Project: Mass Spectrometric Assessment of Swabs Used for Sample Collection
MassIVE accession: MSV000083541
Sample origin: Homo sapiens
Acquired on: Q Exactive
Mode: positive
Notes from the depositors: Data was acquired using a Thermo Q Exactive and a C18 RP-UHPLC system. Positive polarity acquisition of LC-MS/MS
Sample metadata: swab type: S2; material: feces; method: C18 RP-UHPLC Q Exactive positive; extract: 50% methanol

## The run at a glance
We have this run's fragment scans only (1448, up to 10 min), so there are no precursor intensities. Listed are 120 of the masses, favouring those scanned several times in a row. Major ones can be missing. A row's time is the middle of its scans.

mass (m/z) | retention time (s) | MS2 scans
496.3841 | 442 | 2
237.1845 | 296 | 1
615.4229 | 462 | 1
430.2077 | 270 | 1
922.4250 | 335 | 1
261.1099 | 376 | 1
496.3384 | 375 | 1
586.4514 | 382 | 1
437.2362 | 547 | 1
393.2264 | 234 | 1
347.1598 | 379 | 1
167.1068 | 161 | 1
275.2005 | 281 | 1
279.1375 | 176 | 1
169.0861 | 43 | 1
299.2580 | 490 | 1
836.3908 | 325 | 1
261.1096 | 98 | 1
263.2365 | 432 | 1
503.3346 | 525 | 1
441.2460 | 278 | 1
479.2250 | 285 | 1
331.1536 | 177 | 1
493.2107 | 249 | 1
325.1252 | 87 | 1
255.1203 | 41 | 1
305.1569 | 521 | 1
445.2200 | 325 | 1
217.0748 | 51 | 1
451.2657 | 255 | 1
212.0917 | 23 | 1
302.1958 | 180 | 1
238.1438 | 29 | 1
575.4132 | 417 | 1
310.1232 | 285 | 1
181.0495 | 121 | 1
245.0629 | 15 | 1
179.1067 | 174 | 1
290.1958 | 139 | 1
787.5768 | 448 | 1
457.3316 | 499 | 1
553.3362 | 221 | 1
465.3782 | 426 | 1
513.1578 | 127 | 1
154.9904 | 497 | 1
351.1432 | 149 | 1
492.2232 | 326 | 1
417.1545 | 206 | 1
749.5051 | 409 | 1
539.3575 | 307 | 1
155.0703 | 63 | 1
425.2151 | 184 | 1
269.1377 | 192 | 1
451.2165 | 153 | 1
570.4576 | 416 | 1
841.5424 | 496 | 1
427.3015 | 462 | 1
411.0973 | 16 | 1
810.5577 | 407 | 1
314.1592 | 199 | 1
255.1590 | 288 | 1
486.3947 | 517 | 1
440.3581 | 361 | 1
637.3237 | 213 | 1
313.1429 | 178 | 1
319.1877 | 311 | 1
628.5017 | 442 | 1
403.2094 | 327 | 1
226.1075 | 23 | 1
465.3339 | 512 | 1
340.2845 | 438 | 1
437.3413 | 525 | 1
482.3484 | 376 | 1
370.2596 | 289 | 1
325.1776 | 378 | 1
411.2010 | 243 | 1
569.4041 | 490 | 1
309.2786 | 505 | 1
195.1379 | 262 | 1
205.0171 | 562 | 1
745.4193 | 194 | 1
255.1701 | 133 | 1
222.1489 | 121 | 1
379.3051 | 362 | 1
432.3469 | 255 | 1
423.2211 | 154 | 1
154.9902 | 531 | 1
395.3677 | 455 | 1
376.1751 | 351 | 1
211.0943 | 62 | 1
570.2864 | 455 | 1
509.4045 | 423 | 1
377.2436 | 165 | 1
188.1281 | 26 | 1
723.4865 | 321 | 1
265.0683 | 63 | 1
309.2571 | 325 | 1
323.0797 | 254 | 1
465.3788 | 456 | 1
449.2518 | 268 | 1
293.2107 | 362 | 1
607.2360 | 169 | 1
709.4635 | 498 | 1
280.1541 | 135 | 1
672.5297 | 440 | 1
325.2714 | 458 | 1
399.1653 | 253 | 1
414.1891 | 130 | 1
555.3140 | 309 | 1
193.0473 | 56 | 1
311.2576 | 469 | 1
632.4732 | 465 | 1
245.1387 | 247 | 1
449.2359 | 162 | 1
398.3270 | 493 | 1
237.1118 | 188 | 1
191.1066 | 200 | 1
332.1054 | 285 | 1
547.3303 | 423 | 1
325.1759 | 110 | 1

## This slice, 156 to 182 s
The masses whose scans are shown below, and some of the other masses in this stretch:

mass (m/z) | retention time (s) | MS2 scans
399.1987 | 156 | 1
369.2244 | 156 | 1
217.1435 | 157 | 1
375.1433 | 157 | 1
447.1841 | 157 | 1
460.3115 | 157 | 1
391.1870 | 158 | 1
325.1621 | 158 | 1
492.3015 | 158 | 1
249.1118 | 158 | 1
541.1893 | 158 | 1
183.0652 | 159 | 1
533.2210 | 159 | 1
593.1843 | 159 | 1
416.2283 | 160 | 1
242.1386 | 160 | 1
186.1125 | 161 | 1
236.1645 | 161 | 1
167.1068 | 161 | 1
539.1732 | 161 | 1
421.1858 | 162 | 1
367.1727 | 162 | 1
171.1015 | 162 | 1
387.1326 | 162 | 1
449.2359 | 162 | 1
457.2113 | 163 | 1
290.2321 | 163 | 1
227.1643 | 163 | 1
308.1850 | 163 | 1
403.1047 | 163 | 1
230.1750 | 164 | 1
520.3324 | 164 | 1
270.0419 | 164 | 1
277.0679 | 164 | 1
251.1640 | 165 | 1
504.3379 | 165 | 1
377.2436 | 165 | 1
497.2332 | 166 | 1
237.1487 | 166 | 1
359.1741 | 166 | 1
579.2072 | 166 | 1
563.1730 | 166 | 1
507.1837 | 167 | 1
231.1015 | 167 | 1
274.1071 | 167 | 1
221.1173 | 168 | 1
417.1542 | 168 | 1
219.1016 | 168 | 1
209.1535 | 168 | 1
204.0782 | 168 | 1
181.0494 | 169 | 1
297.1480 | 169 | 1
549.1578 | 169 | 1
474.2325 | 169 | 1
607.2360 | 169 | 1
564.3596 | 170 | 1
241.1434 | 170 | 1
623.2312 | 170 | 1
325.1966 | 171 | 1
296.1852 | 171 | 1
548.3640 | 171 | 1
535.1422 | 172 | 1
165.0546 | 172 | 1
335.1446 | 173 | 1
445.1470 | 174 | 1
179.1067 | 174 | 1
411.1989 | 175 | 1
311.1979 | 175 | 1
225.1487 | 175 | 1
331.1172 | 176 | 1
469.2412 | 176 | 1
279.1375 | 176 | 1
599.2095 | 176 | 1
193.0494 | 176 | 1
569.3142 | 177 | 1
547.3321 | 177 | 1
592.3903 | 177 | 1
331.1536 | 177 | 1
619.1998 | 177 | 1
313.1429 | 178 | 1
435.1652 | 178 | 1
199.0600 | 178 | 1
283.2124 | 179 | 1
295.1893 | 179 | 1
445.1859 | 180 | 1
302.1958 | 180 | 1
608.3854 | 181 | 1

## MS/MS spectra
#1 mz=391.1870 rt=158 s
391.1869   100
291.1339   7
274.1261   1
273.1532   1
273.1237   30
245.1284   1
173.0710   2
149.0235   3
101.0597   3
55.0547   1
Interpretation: By mass alone: 101.0597 C5H9O2+. Formula candidates: C20H27N2O6+, score 0.23. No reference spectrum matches.

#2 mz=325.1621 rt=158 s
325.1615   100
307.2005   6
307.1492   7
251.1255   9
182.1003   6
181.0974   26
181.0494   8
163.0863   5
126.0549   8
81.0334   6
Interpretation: The ion is C15H26NaO6+. This scan alone may not settle the call.

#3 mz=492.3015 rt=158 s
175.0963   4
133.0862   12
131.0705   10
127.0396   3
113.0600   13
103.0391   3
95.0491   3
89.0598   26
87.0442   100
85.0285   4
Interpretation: Tentatively OCCOCCOCCOCCOCCOOCCOCCOCCOCCOCCO or a related isomer (C20H42O12, [M+NH4]+).
Assigned peaks: 133.0862: C6H13O3+; 131.0705: C6H11O3+; 113.0600: C6H9O2+; 89.0598: C4H9O2+; 87.0442: C4H7O2+
Ranked candidates for C20H42O12 [M+NH4]+: OCCOCCOCCOCCOCCOOCCOCCOCCOCCOCCO (0.20); none of these (0.80)

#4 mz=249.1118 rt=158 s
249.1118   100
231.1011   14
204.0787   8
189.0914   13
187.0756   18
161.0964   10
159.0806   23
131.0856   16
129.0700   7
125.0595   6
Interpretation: The ion is C14H17O4+.
Assigned peaks: 249.1118: C14H17O4+ precursor; 231.1011: C14H15O3+ loss of H2O; 204.0787: C12H12O3+•; 189.0914: C12H13O2+ loss of C2H4O2; 187.0756: C12H11O2+ loss of C2H6O2; 161.0964: C11H13O+ loss of C3H4O3; 159.0806: C11H11O+ loss of C3H6O3; 131.0856: C10H11+; 129.0700: C10H9+; 125.0595: C7H9O2+

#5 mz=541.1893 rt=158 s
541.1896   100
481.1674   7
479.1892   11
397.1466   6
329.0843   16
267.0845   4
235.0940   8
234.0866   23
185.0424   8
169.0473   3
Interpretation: C23H34NaO13+; most likely C23H34O13 as [M+Na]+. No structure assigned.
Assigned peaks: 541.1896: C23H34NaO13+ precursor; 481.1674: C21H30NaO11+ loss of C2H4O2; 479.1892: C22H32NaO10+ loss of CH2O3; 397.1466: C17H26NaO9+; 329.0843: C12H18NaO9+; 267.0845: C11H16NaO6+; 235.0940: C11H16NaO4+; 234.0866: C11H15NaO4+•; 185.0424: C6H10NaO5+; 169.0473: C6H10NaO4+
Ranked candidates for C23H34O13 [M+Na]+: COc1cc(CCCO)cc(OC)c1OC1OC(COC(=O)CC(C)(O)CC(=O)O)C(O)C(O)C1O (in silico) (0.21); none of these (0.79)

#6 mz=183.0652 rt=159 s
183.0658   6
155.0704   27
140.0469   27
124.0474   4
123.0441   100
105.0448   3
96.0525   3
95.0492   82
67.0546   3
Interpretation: C9H11O4+; most likely C9H10O4 as [M+H]+. No structure assigned.
Assigned peaks: 183.0658: C9H11O4+ precursor; 155.0704: C8H11O3+ loss of CO; 140.0469: C7H8O3+•; 123.0441: C7H7O2+ loss of C2H4O2; 95.0492: C6H7O+ loss of C3H4O3
Ranked candidates for C9H10O4 [M+H]+: Syringaldehyde, COc1cc(C=O)cc(OC)c1O (0.29); 5-hydroxy-2,4-dimethoxybenzaldehyde, COc1cc(OC)c(C=O)cc1O (0.03); 4-hydroxy-2,5-dimethoxybenzaldehyde, COc1cc(C=O)c(OC)cc1O (0.03); none of these (0.65)

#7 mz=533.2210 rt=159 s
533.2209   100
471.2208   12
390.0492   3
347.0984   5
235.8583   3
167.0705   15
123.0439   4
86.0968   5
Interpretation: By mass alone: 123.0439 C7H7O2+, 86.0968 C5H12N+. Commonly read as 86.0968 (leucine or isoleucine immonium), though other structures fit. No confident formula. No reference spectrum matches.

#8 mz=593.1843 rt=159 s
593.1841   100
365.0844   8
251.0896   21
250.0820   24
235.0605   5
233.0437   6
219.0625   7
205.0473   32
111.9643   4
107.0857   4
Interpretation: C26H34NaO14+; most likely C26H34O14 as [M+Na]+. No structure assigned.
Assigned peaks: 593.1841: C26H34NaO14+ precursor; 365.0844: C15H18NaO9+; 251.0896: C11H16NaO5+; 250.0820: C11H15NaO5+•; 235.0605: C12H11O5+; 219.0625: C10H12NaO4+; 205.0473: C9H10NaO4+; 107.0857: C8H11+
Ranked candidates for C26H34O14 [M+Na]+: COc1cc(C(=O)OCC2OC(Oc3c(OC)cc(CC(O)CO)cc3OC)C(O)C(O)C2O)cc(OC)c1O (in silico) (0.11); none of these (0.89)

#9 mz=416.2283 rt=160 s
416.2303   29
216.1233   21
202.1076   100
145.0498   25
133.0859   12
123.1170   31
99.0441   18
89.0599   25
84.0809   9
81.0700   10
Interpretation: C20H34NO8+; most likely C20H33NO8 as [M+H]+. No structure assigned.
Assigned peaks: 416.2303: C20H34NO8+ precursor; 216.1233: C10H18NO4+; 202.1076: C9H16NO4+; 145.0498: C6H9O4+; 133.0859: C6H13O3+; 123.1170: C9H15+; 99.0441: C5H7O2+; 89.0599: C4H9O2+; 84.0809: C5H10N+; 81.0700: C6H9+
Ranked candidates for C20H33NO8 [M+H]+: COC(=O)CCC(=O)OC1CC(C)(C)N(CCOC(=O)CCC(=O)O)C(C)(C)C1 (in silico) (0.21); none of these (0.79)

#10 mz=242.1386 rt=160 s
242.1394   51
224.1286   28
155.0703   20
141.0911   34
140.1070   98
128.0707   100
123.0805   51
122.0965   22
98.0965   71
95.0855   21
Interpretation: C12H20NO4+; most likely C12H19NO4 as [M+H]+. No structure assigned.
Assigned peaks: 242.1394: C12H20NO4+ precursor; 224.1286: C12H18NO3+ loss of H2O; 155.0703: C8H11O3+ loss of C4H9NO; 141.0911: C8H13O2+; 140.1070: C8H14NO+; 128.0707: C6H10NO2+; 123.0805: C8H11O+; 122.0965: C8H12N+; 98.0965: C6H12N+; 95.0855: C7H11+

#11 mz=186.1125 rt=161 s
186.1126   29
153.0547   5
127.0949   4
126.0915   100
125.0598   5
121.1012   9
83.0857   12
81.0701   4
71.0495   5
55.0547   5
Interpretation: The ion is C9H16NO3+.
Assigned peaks: 186.1126: C9H16NO3+ precursor; 126.0915: C7H12NO+ loss of C2H4O2; 125.0598: C7H9O2+ loss of C2H7NO; 83.0857: C6H11+; 81.0701: C6H9+; 71.0495: C4H7O+; 55.0547: C4H7+

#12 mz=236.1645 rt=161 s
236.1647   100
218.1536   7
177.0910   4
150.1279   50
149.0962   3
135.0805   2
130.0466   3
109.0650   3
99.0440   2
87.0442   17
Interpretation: The ion is C14H22NO2+.
Assigned peaks: 236.1647: C14H22NO2+ precursor; 218.1536: C14H20NO+ loss of H2O; 177.0910: C11H13O2+ loss of C3H9N; 150.1279: C10H16N+ loss of C4H6O2; 149.0962: C10H13O+ loss of C4H9NO; 135.0805: C9H11O+; 109.0650: C7H9O+; 99.0440: C5H7O2+; 87.0442: C4H7O2+

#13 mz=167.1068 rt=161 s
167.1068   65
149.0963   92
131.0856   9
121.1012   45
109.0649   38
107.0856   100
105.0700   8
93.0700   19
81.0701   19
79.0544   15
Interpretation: The ion is C10H15O2+.
Assigned peaks: 167.1068: C10H15O2+ precursor; 149.0963: C10H13O+ loss of H2O; 131.0856: C10H11+ loss of 2 H2O; 121.1012: C9H13+ loss of CH2O2; 109.0649: C7H9O+ loss of C3H6O; 107.0856: C8H11+ loss of C2H4O2; 105.0700: C8H9+ loss of C2H6O2; 93.0700: C7H9+ loss of C3H6O2; 81.0701: C6H9+ loss of C4H6O2; 79.0544: C6H7+ loss of C4H8O2

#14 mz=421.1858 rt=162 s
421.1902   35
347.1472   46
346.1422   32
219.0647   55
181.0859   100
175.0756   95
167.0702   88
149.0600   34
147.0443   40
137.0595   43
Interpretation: No confident formula. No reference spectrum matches.

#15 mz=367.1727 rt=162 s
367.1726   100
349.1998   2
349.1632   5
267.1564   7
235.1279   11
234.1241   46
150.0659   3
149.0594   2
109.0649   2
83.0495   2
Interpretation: Tentative composition C17H28NaO7+. This scan alone may not settle the call.

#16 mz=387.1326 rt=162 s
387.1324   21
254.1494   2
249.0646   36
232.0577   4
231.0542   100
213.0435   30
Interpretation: Formula candidates: C15H23N4O6S+, score 0.27. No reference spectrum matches.

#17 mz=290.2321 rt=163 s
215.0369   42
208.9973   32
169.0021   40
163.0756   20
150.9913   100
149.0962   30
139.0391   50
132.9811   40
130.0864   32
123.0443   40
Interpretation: By mass alone: 130.0864 C6H12NO2+. No confident formula. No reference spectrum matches.

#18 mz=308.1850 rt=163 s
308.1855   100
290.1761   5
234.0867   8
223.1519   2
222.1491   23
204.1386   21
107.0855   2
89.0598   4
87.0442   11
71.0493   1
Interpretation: Tentative composition C17H26NO4+. This scan alone may not settle the call.
Assigned peaks: 308.1855: C17H26NO4+ precursor; 290.1761: C17H24NO3+ loss of H2O; 222.1491: C13H20NO2+ loss of C4H6O2; 204.1386: C13H18NO+; 107.0855: C8H11+; 87.0442: C4H7O2+; 71.0493: C4H7O+

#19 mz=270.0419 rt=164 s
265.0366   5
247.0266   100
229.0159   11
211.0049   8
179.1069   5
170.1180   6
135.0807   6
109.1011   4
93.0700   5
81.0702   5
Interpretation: By mass alone: 135.0807 C9H11O+, 93.0700 C7H9+. No confident formula. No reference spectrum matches.

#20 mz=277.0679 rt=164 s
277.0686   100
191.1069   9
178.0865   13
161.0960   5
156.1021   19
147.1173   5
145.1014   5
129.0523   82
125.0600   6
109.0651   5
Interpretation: Tentatively 2-[2-(2-hydroxyethoxy)ethoxycarbonyl]benzoic acid, O=C(O)c1ccccc1C(=O)OCCOCCO (C12H14O6, [M+Na]+). This scan alone may not settle the call.
Assigned peaks: 277.0686: C12H14NaO6+ precursor; 129.0523: C4H10NaO3+; 125.0600: C7H9O2+; 109.0651: C7H9O+
Ranked candidates for C12H14O6 [M+Na]+: 2-[2-(2-hydroxyethoxy)ethoxycarbonyl]benzoic acid, O=C(O)c1ccccc1C(=O)OCCOCCO (0.50); none of these (0.50)

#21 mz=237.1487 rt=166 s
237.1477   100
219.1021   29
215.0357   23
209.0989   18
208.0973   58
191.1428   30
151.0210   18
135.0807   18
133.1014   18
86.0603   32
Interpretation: The ion is C14H21O3+.
Assigned peaks: 237.1477: C14H21O3+ precursor; 191.1428: C13H19O+ loss of CH2O2; 135.0807: C9H11O+; 133.1014: C10H13+

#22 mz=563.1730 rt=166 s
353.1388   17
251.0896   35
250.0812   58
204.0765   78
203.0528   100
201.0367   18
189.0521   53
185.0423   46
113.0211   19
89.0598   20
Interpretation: C25H32NaO13+; most likely C25H32O13 as [M+Na]+. No structure assigned.
Assigned peaks: 353.1388: C21H21O5+; 251.0896: C11H16NaO5+; 250.0812: C11H15NaO5+•; 204.0765: C10H13NaO3+•; 203.0528: C6H12NaO6+; 201.0367: C6H10NaO6+; 189.0521: C9H10NaO3+; 185.0423: C6H10NaO5+; 113.0211: C3H6NaO3+; 89.0598: C4H9O2+

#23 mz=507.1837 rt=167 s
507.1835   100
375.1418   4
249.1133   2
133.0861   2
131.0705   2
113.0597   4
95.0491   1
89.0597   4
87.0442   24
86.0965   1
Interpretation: Losses from the precursor: C5H8O4 to 375.1418. By mass alone: 133.0861 C6H13O3+, 131.0705 C6H11O3+, 113.0597 C6H9O2+, 89.0597 C4H9O2+, 87.0442 C4H7O2+. Commonly read as 89.0597 (polyethylene glycol unit), though other structures fit. No confident formula. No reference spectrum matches.

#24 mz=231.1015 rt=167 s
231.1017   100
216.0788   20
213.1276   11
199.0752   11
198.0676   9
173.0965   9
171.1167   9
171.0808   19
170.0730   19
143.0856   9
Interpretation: Formula only (level 4): ion C14H15O3+; adduct uncertain.
Assigned peaks: 231.1017: C14H15O3+ precursor; 216.0788: C13H12O3+•; 199.0752: C13H11O2+ loss of CH4O; 198.0676: C13H10O2+•; 173.0965: C12H13O+ loss of C2H2O2; 171.0808: C12H11O+ loss of C2H4O2; 170.0730: C12H10O+•; 143.0856: C11H11+ loss of C3H4O3

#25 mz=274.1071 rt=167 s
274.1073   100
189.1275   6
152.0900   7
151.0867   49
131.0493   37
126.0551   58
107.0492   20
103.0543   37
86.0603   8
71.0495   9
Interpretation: The ion is C15H16NO4+.
Assigned peaks: 274.1073: C15H16NO4+ precursor; 131.0493: C9H7O+; 126.0551: C6H8NO2+; 107.0492: C7H7O+; 103.0543: C8H7+; 86.0603: C4H8NO+; 71.0495: C4H7O+
Ranked candidates for C15H15NO4 [M+H]+: Cc1cc(O)cc(=O)n1C(Cc1ccccc1)C(=O)O (0.17); Cc1c(O)c(=O)ccn1C(Cc1ccccc1)C(=O)O (0.16); none of these (0.67)

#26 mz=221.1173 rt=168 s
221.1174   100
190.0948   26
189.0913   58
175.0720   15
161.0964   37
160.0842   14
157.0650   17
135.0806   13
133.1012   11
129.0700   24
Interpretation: C13H17O3+; most likely C13H16O3 as [M+H]+. No structure assigned.
Assigned peaks: 221.1174: C13H17O3+ precursor; 189.0913: C12H13O2+ loss of CH4O; 161.0964: C11H13O+ loss of C2H4O2; 157.0650: C11H9O+; 135.0806: C9H11O+ loss of C4H6O2; 133.1012: C10H13+ loss of C3H4O3; 129.0700: C10H9+ loss of C3H8O3

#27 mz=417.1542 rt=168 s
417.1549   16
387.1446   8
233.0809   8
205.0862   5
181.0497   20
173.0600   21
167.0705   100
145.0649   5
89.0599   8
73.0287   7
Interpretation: The ion is C22H25O8+.
Assigned peaks: 417.1549: C22H25O8+ precursor; 387.1446: C21H23O7+ loss of CH2O; 233.0809: C13H13O4+; 205.0862: C12H13O3+; 181.0497: C9H9O4+; 173.0600: C11H9O2+; 167.0705: C9H11O3+; 145.0649: C10H9O+; 89.0599: C4H9O2+; 73.0287: C3H5O2+

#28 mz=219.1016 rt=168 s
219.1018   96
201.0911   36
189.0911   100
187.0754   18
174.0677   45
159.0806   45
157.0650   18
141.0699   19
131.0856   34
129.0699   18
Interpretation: The ion is C13H15O3+.
Assigned peaks: 219.1018: C13H15O3+ precursor; 201.0911: C13H13O2+ loss of H2O; 189.0911: C12H13O2+ loss of CH2O; 187.0754: C12H11O2+ loss of CH4O; 174.0677: C11H10O2+•; 159.0806: C11H11O+ loss of C2H4O2; 157.0650: C11H9O+ loss of C2H6O2; 141.0699: C11H9+ loss of C2H6O3; 131.0856: C10H11+ loss of C3H4O3; 129.0699: C10H9+ loss of C3H6O3

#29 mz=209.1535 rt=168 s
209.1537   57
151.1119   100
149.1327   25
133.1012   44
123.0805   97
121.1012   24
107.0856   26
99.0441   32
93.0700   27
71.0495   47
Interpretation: The ion is C13H21O2+.
Assigned peaks: 209.1537: C13H21O2+ precursor; 151.1119: C10H15O+ loss of C3H6O; 149.1327: C11H17+ loss of C2H4O2; 133.1012: C10H13+ loss of C3H8O2; 123.0805: C8H11O+ loss of C5H10O; 121.1012: C9H13+ loss of C4H8O2; 107.0856: C8H11+; 99.0441: C5H7O2+; 93.0700: C7H9+; 71.0495: C4H7O+

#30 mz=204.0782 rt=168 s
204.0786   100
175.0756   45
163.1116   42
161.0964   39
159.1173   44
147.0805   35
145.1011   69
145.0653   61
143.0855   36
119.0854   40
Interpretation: By mass alone: 143.0855 C11H11+. No confident formula. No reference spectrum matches.

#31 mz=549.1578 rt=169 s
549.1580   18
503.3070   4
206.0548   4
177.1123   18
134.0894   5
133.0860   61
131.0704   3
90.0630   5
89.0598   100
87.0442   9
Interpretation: C24H30NaO13+; most likely C24H30O13 as [M+Na]+. No structure assigned. Class: Tannins.
Assigned peaks: 549.1580: C24H30NaO13+ precursor; 177.1123: C8H17O4+; 133.0860: C6H13O3+; 89.0598: C4H9O2+; 87.0442: C4H7O2+
Ranked candidates for C24H30O13 [M+Na]+: COc1cc(C(=O)OCC2OC(Oc3c(OC)cc(CO)cc3OC)C(O)C(O)C2O)cc(OC)c1O (in silico) (0.17); COc1cc(C(=O)OCC2OC(Oc3cc(OC)c(OC)c(OC)c3)C(O)C(O)C2O)cc(OC)c1O (0.05); none of these (0.78)

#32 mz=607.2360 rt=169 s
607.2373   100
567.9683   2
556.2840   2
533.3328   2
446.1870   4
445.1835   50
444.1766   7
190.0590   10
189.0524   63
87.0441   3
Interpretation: C28H40NaO13+; most likely C28H40O13 as [M+Na]+. No structure assigned.
Assigned peaks: 607.2373: C28H40NaO13+ precursor; 445.1835: C22H30NaO8+; 444.1766: C22H29NaO8+•; 189.0524: C9H10NaO3+; 87.0441: C4H7O2+
Ranked candidates for C28H40O13 [M+Na]+: COc1cc(CC(CO)C(CO)Cc2cc(OC)c(OC3OC(CO)C(O)C(O)C3O)c(OC)c2)cc(OC)c1O (0.45); COCC(Cc1cc(OC)c(O)c(OC)c1)C(COC1OC(CO)C(O)C(O)C1O)Cc1cc(O)c(O)c(OC)c1 (0.04); COc1cc(CC(CO)C(COC2OC(CO)C(O)C(O)C2O)Cc2cc(OC)c(O)c(OC)c2)cc(OC)c1O (0.03); none of these (0.48)

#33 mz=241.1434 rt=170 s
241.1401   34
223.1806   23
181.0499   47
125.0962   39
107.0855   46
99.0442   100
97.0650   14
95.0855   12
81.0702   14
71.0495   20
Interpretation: C13H21O4+; most likely C13H20O4 as [M+H]+. No structure assigned.
Assigned peaks: 125.0962: C8H13O+; 107.0855: C8H11+; 99.0442: C5H7O2+; 97.0650: C6H9O+; 95.0855: C7H11+; 81.0702: C6H9+; 71.0495: C4H7O+
Ranked candidates for C13H20O4 [M+H]+: 6,6-dimethylundecane-2,5,7,10-tetrone, CC(=O)CCC(=O)C(C)(C)C(=O)CCC(C)=O (in silico) (0.09); tridecane-2,5,9,12-tetrone, CC(=O)CCC(=O)CCCC(=O)CCC(C)=O (0.05); tridecane-2,5,8,12-tetrone, CC(=O)CCCC(=O)CCC(=O)CCC(C)=O (0.03); none of these (0.83)

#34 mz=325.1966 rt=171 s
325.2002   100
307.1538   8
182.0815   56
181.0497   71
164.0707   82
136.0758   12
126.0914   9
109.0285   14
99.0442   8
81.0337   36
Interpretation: By mass alone: 109.0285 C6H5O2+, 99.0442 C5H7O2+, 81.0337 C5H5O+. No confident formula. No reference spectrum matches.

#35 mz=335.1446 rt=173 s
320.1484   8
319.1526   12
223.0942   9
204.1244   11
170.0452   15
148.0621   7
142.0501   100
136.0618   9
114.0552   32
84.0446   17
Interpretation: Tentative composition C13H23N2O8+.
Assigned peaks: 170.0452: C7H8NO4+; 142.0501: C6H8NO3+; 114.0552: C5H8NO2+; 84.0446: C4H6NO+

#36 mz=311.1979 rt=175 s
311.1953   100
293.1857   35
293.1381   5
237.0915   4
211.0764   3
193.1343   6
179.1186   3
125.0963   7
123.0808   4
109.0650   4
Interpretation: By mass alone: 125.0963 C8H13O+, 123.0808 C8H11O+, 109.0650 C7H9O+. No confident formula. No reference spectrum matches.

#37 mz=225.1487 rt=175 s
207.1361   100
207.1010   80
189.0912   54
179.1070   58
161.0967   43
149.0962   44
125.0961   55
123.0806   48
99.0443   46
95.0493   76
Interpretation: C13H21O3+; most likely C13H20O3 as [M+H]+. No structure assigned.
Assigned peaks: 179.1070: C11H15O2+ loss of C2H6O; 161.0967: C11H13O+; 149.0962: C10H13O+ loss of C3H8O2; 125.0961: C8H13O+; 123.0806: C8H11O+; 99.0443: C5H7O2+; 95.0493: C6H7O+

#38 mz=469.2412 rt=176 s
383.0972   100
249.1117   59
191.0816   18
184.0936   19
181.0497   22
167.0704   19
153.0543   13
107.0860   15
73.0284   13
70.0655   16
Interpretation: By mass alone: 107.0860 C8H11+, 73.0284 C3H5O2+, 70.0655 C4H8N+. Commonly read as 70.0655 (proline immonium), though other structures fit. No confident formula. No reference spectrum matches.

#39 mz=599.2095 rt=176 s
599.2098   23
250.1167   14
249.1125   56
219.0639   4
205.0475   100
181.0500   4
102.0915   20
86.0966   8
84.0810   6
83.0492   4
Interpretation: C29H36NaO12+; most likely C29H36O12 as [M+Na]+. No structure assigned. This scan alone may not settle the call.
Assigned peaks: 599.2098: C29H36NaO12+ precursor; 249.1125: C14H17O4+; 219.0639: C10H12NaO4+; 205.0475: C9H10NaO4+; 181.0500: C9H9O4+; 83.0492: C5H7O+

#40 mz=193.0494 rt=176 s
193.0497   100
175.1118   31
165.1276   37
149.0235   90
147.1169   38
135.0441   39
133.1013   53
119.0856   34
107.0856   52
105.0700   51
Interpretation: The ion is C10H9O4+. This scan alone may not settle the call.

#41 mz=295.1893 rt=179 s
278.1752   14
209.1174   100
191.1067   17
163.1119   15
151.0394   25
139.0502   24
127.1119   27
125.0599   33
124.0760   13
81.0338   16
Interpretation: C17H27O4+; most likely C17H26O4 as [M+H]+. No structure assigned.
Assigned peaks: 209.1174: C12H17O3+ loss of C5H10O; 191.1067: C12H15O2+; 163.1119: C11H15O+; 151.0394: C8H7O3+; 127.1119: C8H15O+; 125.0599: C7H9O2+; 81.0338: C5H5O+

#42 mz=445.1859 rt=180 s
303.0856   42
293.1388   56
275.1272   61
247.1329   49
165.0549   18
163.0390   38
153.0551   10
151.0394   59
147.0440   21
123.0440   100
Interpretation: C24H29O8+; most likely C24H28O8 as [M+H]+. No structure assigned.
Assigned peaks: 303.0856: C16H15O6+; 293.1388: C16H21O5+; 275.1272: C16H19O4+; 247.1329: C15H19O3+; 165.0549: C9H9O3+; 163.0390: C9H7O3+; 153.0551: C8H9O3+; 151.0394: C8H7O3+; 147.0440: C9H7O2+; 123.0440: C7H7O2+

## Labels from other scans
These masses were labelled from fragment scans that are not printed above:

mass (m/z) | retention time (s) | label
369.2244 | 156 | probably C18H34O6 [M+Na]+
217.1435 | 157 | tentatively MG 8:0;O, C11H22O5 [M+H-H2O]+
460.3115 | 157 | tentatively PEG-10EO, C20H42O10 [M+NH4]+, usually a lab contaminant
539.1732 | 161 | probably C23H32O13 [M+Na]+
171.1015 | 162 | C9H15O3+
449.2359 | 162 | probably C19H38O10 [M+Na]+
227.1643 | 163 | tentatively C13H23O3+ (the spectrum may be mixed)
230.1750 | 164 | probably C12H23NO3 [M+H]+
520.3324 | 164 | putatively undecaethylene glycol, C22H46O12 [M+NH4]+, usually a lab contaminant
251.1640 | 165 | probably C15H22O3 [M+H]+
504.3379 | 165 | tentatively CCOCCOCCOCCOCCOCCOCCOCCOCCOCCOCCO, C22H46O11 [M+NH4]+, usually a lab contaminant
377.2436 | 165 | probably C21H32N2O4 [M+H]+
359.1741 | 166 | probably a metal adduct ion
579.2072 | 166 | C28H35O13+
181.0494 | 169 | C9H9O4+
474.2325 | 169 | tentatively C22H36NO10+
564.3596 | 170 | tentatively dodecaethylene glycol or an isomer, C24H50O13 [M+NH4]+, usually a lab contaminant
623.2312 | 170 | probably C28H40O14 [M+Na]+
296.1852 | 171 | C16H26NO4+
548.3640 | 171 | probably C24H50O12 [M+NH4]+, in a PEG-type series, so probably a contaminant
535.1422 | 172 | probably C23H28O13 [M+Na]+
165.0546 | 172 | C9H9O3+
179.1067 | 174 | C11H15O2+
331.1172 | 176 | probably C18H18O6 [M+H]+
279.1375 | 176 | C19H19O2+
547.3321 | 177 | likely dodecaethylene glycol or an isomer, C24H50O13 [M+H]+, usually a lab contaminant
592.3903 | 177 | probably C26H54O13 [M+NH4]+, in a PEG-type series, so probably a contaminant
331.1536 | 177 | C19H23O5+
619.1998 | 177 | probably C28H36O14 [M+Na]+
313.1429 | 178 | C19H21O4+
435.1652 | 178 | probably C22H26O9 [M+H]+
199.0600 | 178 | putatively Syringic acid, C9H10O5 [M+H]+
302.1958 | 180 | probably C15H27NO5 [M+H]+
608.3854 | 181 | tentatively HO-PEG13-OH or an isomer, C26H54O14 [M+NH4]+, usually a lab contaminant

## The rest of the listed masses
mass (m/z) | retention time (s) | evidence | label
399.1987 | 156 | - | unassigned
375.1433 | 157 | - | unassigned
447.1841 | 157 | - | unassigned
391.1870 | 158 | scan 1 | unassigned
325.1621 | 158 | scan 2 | probably C15H26NaO6+
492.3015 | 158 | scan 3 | tentatively OCCOCCOCCOCCOCCOOCCOCCOCCOCCOCCO or an isomer, C20H42O12 [M+NH4]+, usually a lab contaminant
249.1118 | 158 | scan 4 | C14H17O4+
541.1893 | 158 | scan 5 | probably C23H34O13 [M+Na]+
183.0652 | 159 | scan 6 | probably C9H10O4 [M+H]+
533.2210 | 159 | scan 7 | unassigned
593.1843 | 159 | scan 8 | probably C26H34O14 [M+Na]+
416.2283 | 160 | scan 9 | probably C20H33NO8 [M+H]+
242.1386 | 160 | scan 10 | probably C12H19NO4 [M+H]+
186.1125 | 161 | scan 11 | C9H16NO3+
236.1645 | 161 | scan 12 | C14H22NO2+
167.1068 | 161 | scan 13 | C10H15O2+
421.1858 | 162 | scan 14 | unassigned
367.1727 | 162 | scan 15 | tentatively C17H28NaO7+
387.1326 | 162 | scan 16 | unassigned
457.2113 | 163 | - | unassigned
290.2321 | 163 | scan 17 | unassigned
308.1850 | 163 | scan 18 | tentatively C17H26NO4+
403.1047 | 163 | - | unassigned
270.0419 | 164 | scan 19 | unassigned
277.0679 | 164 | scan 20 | tentatively 2-[2-(2-hydroxyethoxy)ethoxycarbonyl]benzoic acid, C12H14O6 [M+Na]+, usually a lab contaminant
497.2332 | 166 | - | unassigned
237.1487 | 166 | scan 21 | C14H21O3+
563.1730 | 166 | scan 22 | probably C25H32O13 [M+Na]+
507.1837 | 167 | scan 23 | unassigned
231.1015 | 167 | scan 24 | C14H15O3+
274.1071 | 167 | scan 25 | C15H16NO4+
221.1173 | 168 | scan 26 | probably C13H16O3 [M+H]+
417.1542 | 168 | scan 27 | C22H25O8+
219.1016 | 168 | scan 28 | C13H15O3+
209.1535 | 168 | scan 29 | C13H21O2+
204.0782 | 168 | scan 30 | unassigned
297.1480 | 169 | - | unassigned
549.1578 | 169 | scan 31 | probably C24H30O13 [M+Na]+
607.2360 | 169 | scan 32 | probably C28H40O13 [M+Na]+
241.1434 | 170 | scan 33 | probably C13H20O4 [M+H]+
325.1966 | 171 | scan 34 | unassigned
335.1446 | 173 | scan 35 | tentatively C13H23N2O8+
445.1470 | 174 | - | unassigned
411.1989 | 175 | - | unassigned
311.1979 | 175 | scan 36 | unassigned
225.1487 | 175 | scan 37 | probably C13H20O3 [M+H]+
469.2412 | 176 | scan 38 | unassigned
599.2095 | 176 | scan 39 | probably C29H36O12 [M+Na]+
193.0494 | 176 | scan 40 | probably C10H9O4+
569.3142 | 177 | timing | probably [M+Na]+ of the molecule that gives 547.3321 (likely dodecaethylene glycol or an isomer), usually a lab contaminant
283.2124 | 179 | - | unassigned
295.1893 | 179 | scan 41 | probably C17H26O4 [M+H]+
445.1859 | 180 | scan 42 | probably C24H28O8 [M+H]+

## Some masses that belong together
- At 177 s, 2 masses probably come from one molecule, likely dodecaethylene glycol or an isomer (C24H50O13), usually a lab contaminant: 547.3321 [M+H]+ and 569.3142 [M+Na]+.